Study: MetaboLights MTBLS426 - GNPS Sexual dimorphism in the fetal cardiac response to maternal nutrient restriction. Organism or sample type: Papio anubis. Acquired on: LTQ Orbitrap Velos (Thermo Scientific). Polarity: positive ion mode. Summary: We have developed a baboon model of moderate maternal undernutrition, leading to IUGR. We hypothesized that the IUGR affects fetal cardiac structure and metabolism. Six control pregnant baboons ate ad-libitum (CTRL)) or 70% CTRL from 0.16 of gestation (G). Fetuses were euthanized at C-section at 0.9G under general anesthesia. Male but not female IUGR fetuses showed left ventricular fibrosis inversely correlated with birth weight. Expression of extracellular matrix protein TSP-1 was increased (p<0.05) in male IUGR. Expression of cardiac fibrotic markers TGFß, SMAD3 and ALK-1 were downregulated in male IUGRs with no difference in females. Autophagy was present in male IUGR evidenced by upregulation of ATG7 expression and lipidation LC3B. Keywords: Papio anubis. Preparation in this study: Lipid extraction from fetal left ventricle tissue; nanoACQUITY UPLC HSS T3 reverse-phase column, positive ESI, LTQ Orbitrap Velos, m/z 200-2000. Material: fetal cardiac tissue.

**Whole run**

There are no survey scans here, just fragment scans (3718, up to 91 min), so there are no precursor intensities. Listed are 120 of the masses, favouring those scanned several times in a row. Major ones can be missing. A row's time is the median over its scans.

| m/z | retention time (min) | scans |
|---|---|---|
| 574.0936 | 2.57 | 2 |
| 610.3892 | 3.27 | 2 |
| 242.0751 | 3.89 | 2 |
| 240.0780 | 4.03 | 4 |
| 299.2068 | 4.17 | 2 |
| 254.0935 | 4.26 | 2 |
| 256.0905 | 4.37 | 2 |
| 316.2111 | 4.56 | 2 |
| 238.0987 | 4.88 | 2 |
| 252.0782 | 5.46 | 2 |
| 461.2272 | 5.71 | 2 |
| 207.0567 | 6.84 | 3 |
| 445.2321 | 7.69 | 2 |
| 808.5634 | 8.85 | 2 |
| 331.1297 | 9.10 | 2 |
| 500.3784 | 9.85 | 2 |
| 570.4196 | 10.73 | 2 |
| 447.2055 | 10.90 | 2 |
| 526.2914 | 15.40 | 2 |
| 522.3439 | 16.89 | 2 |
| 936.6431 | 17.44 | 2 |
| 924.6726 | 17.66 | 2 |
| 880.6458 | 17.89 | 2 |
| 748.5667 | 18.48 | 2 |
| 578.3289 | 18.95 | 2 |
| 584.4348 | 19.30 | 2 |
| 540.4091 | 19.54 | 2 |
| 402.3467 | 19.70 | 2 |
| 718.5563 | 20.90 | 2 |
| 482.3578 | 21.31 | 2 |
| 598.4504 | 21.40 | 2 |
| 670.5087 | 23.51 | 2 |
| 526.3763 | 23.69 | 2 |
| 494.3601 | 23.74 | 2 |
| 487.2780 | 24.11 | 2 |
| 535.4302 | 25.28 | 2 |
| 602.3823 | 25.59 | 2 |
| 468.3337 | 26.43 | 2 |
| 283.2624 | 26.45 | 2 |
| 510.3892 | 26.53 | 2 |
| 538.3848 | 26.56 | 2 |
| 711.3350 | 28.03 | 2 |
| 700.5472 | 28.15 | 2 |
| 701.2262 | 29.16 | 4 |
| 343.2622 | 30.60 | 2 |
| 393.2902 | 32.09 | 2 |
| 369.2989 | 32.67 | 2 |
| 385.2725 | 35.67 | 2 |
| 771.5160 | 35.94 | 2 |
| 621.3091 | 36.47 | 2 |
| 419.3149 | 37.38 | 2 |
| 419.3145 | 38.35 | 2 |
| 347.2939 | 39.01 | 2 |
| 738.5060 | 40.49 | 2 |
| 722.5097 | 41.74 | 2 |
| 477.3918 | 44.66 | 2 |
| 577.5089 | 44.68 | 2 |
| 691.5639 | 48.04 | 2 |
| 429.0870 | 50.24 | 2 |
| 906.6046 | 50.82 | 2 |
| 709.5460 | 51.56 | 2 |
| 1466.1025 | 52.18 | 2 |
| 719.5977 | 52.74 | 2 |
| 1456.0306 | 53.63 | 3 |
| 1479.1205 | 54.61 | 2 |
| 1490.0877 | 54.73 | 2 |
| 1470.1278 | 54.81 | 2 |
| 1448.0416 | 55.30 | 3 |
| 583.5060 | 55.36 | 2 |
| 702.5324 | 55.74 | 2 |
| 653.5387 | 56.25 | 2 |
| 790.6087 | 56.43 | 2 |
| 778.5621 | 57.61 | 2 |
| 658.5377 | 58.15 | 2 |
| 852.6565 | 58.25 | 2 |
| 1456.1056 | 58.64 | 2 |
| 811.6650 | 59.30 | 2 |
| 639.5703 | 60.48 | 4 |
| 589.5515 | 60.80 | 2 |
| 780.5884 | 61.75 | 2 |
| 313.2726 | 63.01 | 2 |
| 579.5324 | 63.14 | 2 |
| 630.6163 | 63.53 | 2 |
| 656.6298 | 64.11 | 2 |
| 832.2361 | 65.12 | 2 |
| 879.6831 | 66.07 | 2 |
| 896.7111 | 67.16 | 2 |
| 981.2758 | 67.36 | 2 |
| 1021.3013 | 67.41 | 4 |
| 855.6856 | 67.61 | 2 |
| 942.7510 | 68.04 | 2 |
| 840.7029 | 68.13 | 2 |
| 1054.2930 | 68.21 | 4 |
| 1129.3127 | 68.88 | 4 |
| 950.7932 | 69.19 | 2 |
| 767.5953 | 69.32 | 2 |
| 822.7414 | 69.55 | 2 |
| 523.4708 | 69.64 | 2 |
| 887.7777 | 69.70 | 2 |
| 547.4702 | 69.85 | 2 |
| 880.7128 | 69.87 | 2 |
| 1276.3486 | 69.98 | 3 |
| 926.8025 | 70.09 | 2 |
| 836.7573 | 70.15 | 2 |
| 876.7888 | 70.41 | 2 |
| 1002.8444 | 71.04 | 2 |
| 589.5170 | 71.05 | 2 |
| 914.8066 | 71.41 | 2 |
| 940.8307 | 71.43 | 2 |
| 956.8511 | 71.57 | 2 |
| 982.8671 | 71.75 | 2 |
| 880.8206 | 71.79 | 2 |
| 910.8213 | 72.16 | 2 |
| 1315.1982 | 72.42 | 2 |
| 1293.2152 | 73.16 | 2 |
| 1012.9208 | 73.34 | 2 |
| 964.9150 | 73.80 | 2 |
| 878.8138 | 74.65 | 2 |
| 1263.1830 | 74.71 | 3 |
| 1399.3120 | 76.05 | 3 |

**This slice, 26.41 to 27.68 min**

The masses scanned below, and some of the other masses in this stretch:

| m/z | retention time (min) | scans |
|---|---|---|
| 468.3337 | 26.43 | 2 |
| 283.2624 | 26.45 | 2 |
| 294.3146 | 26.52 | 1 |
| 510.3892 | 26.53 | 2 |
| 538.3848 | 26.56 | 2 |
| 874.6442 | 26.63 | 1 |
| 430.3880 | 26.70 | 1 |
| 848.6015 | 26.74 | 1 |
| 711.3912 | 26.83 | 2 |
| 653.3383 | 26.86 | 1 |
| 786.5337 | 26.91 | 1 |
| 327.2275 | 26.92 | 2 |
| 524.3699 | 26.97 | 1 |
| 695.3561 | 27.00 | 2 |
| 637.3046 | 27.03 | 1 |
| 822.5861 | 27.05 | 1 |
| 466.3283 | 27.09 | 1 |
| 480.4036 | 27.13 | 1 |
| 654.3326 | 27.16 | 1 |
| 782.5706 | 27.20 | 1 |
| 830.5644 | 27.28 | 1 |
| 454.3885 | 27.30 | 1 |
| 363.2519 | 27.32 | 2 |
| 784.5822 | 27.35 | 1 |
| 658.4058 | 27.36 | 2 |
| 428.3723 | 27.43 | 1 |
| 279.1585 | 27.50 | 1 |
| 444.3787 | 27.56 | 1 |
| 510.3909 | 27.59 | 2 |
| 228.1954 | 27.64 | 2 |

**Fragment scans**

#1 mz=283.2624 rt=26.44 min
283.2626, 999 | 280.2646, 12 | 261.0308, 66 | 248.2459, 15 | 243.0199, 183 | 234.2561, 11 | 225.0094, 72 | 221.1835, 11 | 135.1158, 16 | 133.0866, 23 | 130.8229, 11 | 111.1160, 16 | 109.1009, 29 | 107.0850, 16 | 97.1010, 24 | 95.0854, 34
Ion formula probably C18H35O2+. This scan alone may not settle the call.

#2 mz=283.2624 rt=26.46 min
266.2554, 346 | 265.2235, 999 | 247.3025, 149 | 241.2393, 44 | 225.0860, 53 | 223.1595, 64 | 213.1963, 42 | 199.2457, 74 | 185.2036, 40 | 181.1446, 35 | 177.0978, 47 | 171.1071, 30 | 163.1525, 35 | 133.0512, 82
Ion formula probably C18H35O2+. Some main peaks are unassigned, so the spectrum may be mixed.

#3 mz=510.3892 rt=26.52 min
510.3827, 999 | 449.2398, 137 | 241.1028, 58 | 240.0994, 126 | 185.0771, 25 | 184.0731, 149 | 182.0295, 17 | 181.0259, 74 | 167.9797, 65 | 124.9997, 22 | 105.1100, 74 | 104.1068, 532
LPC O-18:0, C26H56NO6P, [M+H]+ (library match). Belongs to ether lysophosphatidylcholine.
Fragment ions:
- 240.0994 C8H19NO5P+
- 184.0731 C5H15NO4P+
- 181.0259 C5H10O5P+
- 124.9997 C2H6O4P+
- 104.1068 C5H14NO+

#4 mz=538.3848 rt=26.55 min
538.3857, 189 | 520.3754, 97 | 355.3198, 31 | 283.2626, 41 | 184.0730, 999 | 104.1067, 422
LPC 19:0, C27H56NO7P, [M+H]+; lysophosphatidylcholine by its class-specific fragments.
Fragment ions:
- 538.3857 C27H57NO7P+ precursor
- 520.3754 C27H55NO6P+ (loss of H2O)
- 283.2626 C18H35O2+
- 184.0730 C5H15NO4P+
- 104.1067 C5H14NO+

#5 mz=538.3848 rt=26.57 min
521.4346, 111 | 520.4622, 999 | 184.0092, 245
Ion formula C27H57NO7P+; adduct and structure open. This scan alone may not settle the call. Some main peaks are unassigned, so the spectrum may be mixed.

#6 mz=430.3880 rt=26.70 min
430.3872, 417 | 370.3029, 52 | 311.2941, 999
Ion formula probably C25H52NO4+. Estimated probability 0.88.
Fragment ions:
- 430.3872 C25H52NO4+ precursor
- 311.2941 C20H39O2+

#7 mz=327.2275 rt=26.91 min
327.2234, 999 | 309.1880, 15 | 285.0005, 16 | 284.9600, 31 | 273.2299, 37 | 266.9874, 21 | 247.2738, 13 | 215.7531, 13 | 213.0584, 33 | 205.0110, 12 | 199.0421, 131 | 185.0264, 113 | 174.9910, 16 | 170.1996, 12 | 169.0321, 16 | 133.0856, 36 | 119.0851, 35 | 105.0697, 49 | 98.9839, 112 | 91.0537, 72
Small ions: 119.0851 C9H11+, 105.0697 C8H9+, 91.0537 C7H7+. Possible markers: 91.0537 (benzyl or tropylium). No confident formula. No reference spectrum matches.

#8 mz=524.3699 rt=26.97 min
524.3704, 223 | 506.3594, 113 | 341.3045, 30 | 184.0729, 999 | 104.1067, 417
Level 3: LPC 18:0 | C26H54NO7P | [M+H]+.
Fragment ions:
- 524.3704 C26H55NO7P+ precursor
- 506.3594 C26H53NO6P+ (loss of H2O)
- 184.0729 C5H15NO4P+
- 104.1067 C5H14NO+

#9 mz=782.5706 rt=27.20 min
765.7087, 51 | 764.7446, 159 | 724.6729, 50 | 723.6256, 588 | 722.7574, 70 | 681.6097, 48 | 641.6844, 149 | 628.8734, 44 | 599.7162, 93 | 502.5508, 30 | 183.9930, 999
Ion formula probably C44H81NO8P+. This scan alone may not settle the call.

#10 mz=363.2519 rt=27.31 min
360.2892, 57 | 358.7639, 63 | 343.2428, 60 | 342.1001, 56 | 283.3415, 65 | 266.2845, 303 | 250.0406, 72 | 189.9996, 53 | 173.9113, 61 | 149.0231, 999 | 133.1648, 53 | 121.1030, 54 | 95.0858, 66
[M+H]+ of C22H34O4; a weak lead is Diheptyl phthalate, CCCCCCCOC(=O)c1ccccc1C(=O)OCCCCCCC or something close to it. Estimated probability 0.55. Likely class: Benzene and substituted derivatives.
Fragment ions:
- 149.0231 C8H5O3+
- 95.0858 C7H11+
Possible structures for C22H34O4 [M+H]+ (probability):
- Diheptyl phthalate, CCCCCCCOC(=O)c1ccccc1C(=O)OCCCCCCC (0.09)
- Diisoheptyl phthalate, CC(C)CCCCOC(=O)c1ccccc1C(=O)OCCCCC(C)C (0.06)
- not listed (0.85)

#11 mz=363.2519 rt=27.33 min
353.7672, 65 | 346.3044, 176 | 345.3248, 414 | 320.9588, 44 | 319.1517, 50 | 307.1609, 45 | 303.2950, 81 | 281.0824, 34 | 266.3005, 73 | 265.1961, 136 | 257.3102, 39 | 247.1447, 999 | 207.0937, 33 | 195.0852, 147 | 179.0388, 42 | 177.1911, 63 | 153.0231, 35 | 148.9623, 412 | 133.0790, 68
Ion formula C22H35O4+; adduct and structure open. This scan alone may not settle the call. Some main peaks are unassigned, so the spectrum may be mixed.

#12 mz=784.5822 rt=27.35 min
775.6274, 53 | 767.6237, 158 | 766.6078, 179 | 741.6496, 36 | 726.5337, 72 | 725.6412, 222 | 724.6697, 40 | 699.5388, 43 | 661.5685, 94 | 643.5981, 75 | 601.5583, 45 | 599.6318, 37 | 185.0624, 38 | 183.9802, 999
Tentatively the lipid PC 36:3 (C44H82NO8P, [M+H]+). Estimated probability 0.58.
Fragment ions:
- 661.5685 C42H78O3P+
- 643.5981 C43H79O3+

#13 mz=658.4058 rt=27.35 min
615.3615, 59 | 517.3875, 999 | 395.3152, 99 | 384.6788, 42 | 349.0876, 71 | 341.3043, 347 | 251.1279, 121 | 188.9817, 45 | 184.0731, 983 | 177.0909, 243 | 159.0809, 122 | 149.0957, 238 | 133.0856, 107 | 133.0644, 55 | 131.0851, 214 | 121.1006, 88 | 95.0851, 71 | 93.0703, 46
Losses from the precursor: C2H8NO4P to 517.3875. Small ions: 131.0851 C10H11+, 121.1006 C9H13+, 95.0851 C7H11+. Formula candidates: C34H61NO9P+ 0.34. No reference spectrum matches.

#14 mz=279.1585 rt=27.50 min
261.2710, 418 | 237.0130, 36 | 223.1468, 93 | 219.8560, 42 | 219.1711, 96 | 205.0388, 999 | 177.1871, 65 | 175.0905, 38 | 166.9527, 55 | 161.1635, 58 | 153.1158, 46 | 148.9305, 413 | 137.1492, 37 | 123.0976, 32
Ion formula C16H23O4+; adduct and structure open. This scan alone may not settle the call. Some main peaks are unassigned, so the spectrum may be mixed.

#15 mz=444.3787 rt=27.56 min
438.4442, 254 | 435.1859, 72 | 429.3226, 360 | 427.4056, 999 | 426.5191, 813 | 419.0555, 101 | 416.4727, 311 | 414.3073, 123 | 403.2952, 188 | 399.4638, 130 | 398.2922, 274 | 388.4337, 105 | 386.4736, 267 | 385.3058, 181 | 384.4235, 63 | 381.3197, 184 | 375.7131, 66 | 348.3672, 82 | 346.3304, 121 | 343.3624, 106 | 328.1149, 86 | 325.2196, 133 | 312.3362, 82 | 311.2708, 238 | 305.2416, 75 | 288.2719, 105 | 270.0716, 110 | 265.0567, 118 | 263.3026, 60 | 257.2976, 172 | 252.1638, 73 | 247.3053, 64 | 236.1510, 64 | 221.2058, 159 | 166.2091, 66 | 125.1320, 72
Losses from the precursor: C3H9N to 385.3058. Small ions: 125.1320 C9H17+. No confident formula. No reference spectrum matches.

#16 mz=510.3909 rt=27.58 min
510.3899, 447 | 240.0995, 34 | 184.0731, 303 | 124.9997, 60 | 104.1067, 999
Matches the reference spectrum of LPC O-18:0: C26H56NO6P, ion [M+H]+. Compound class: ether lysophosphatidylcholine.
Fragment ions:
- 510.3899 C26H57NO6P+ precursor
- 240.0995 C8H19NO5P+
- 184.0731 C5H15NO4P+
- 124.9997 C2H6O4P+
- 104.1067 C5H14NO+

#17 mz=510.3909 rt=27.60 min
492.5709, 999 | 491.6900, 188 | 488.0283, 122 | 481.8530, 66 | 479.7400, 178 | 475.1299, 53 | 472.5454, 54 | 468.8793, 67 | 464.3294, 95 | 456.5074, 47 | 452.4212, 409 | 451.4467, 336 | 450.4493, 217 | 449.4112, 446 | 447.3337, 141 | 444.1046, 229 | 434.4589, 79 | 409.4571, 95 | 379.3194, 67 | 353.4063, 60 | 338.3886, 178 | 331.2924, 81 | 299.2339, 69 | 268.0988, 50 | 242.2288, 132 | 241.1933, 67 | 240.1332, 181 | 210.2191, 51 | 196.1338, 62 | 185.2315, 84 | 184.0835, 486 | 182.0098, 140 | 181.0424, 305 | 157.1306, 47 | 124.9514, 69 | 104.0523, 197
Ion formula C26H57NO6P+; adduct and structure open. This scan alone may not settle the call. Some main peaks are unassigned, so the spectrum may be mixed.

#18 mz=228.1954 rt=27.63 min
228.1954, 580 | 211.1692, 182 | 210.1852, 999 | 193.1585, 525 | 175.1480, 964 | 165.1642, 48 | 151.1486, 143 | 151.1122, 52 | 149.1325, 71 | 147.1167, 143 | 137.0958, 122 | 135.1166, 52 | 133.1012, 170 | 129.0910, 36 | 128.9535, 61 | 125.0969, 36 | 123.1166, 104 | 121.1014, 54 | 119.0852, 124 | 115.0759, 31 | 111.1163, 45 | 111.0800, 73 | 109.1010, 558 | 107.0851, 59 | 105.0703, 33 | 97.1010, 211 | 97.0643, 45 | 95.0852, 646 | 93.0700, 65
Ion formula C13H26NO2+; adduct and structure open. Estimated probability 1.00. Likely class: Fatty Acyls.
Fragment ions:
- 228.1954 C13H26NO2+ precursor
- 211.1692 C13H23O2+ (loss of NH3)
- 210.1852 C13H24NO+ (loss of H2O)
- 193.1585 C13H21O+ (loss of H2O + NH3)
- 175.1480 C13H19+ (loss of 2 H2O + NH3)
- 165.1642 C12H21+ (loss of CH5NO2)
- 151.1486 C11H19+ (loss of C2H7NO2)
- 151.1122 C10H15O+
- 149.1325 C11H17+
- 147.1167 C11H15+
- 135.1166 C10H15+
- 133.1012 C10H13+
- 123.1166 C9H15+
- 121.1014 C9H13+
- 119.0852 C9H11+
- 111.1163 C8H15+
- 111.0800 C7H11O+
- 109.1010 C8H13+
- 107.0851 C8H11+
- 97.1010 C7H13+
- 97.0643 C6H9O+
- 95.0852 C7H11+
- 93.0700 C7H9+

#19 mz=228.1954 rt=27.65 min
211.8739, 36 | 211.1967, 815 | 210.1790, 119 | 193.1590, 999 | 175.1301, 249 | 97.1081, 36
Ion formula C13H26NO2+; adduct and structure open. Some main peaks are unassigned, so the spectrum may be mixed.

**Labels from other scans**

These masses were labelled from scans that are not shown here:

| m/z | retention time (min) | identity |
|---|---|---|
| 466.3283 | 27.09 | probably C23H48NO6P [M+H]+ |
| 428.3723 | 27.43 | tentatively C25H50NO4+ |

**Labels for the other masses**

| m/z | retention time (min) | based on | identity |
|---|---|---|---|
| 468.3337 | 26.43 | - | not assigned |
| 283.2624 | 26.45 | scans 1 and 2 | tentatively C18H35O2+ |
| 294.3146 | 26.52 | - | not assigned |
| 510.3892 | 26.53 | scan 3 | putatively LPC O-18:0, C26H56NO6P [M+H]+ |
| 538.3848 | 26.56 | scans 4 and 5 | LPC 19:0, C27H56NO7P [M+H]+ |
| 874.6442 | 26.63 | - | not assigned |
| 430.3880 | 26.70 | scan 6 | tentatively C25H52NO4+ |
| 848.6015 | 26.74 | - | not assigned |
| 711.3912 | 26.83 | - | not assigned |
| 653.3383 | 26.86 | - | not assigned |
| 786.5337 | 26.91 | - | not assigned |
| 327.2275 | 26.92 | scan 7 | not assigned |
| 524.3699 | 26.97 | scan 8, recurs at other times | LPC 18:0, C26H54NO7P [M+H]+ (perhaps background, or a peak's tail) |
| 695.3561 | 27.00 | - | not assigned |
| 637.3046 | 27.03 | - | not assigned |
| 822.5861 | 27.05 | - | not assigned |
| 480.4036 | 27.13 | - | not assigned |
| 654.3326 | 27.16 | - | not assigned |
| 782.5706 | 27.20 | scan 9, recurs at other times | tentatively C44H81NO8P+ (perhaps background, or a peak's tail) |
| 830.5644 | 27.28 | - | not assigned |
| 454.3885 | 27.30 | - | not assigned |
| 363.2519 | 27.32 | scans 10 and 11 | tentatively Diheptyl phthalate or an isomer, C22H34O4 [M+H]+, usually a lab contaminant |
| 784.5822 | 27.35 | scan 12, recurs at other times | tentatively PC 36:3, C44H82NO8P [M+H]+ (perhaps background, or a peak's tail) |
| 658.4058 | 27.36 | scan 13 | not assigned |
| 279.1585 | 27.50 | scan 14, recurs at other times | probably C16H23O4+ (the spectrum may be mixed) (perhaps background, or a peak's tail) |
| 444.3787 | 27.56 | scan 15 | not assigned |
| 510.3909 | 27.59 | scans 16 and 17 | putatively LPC O-18:0, C26H56NO6P [M+H]+ |
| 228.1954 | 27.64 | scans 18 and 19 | C13H26NO2+ |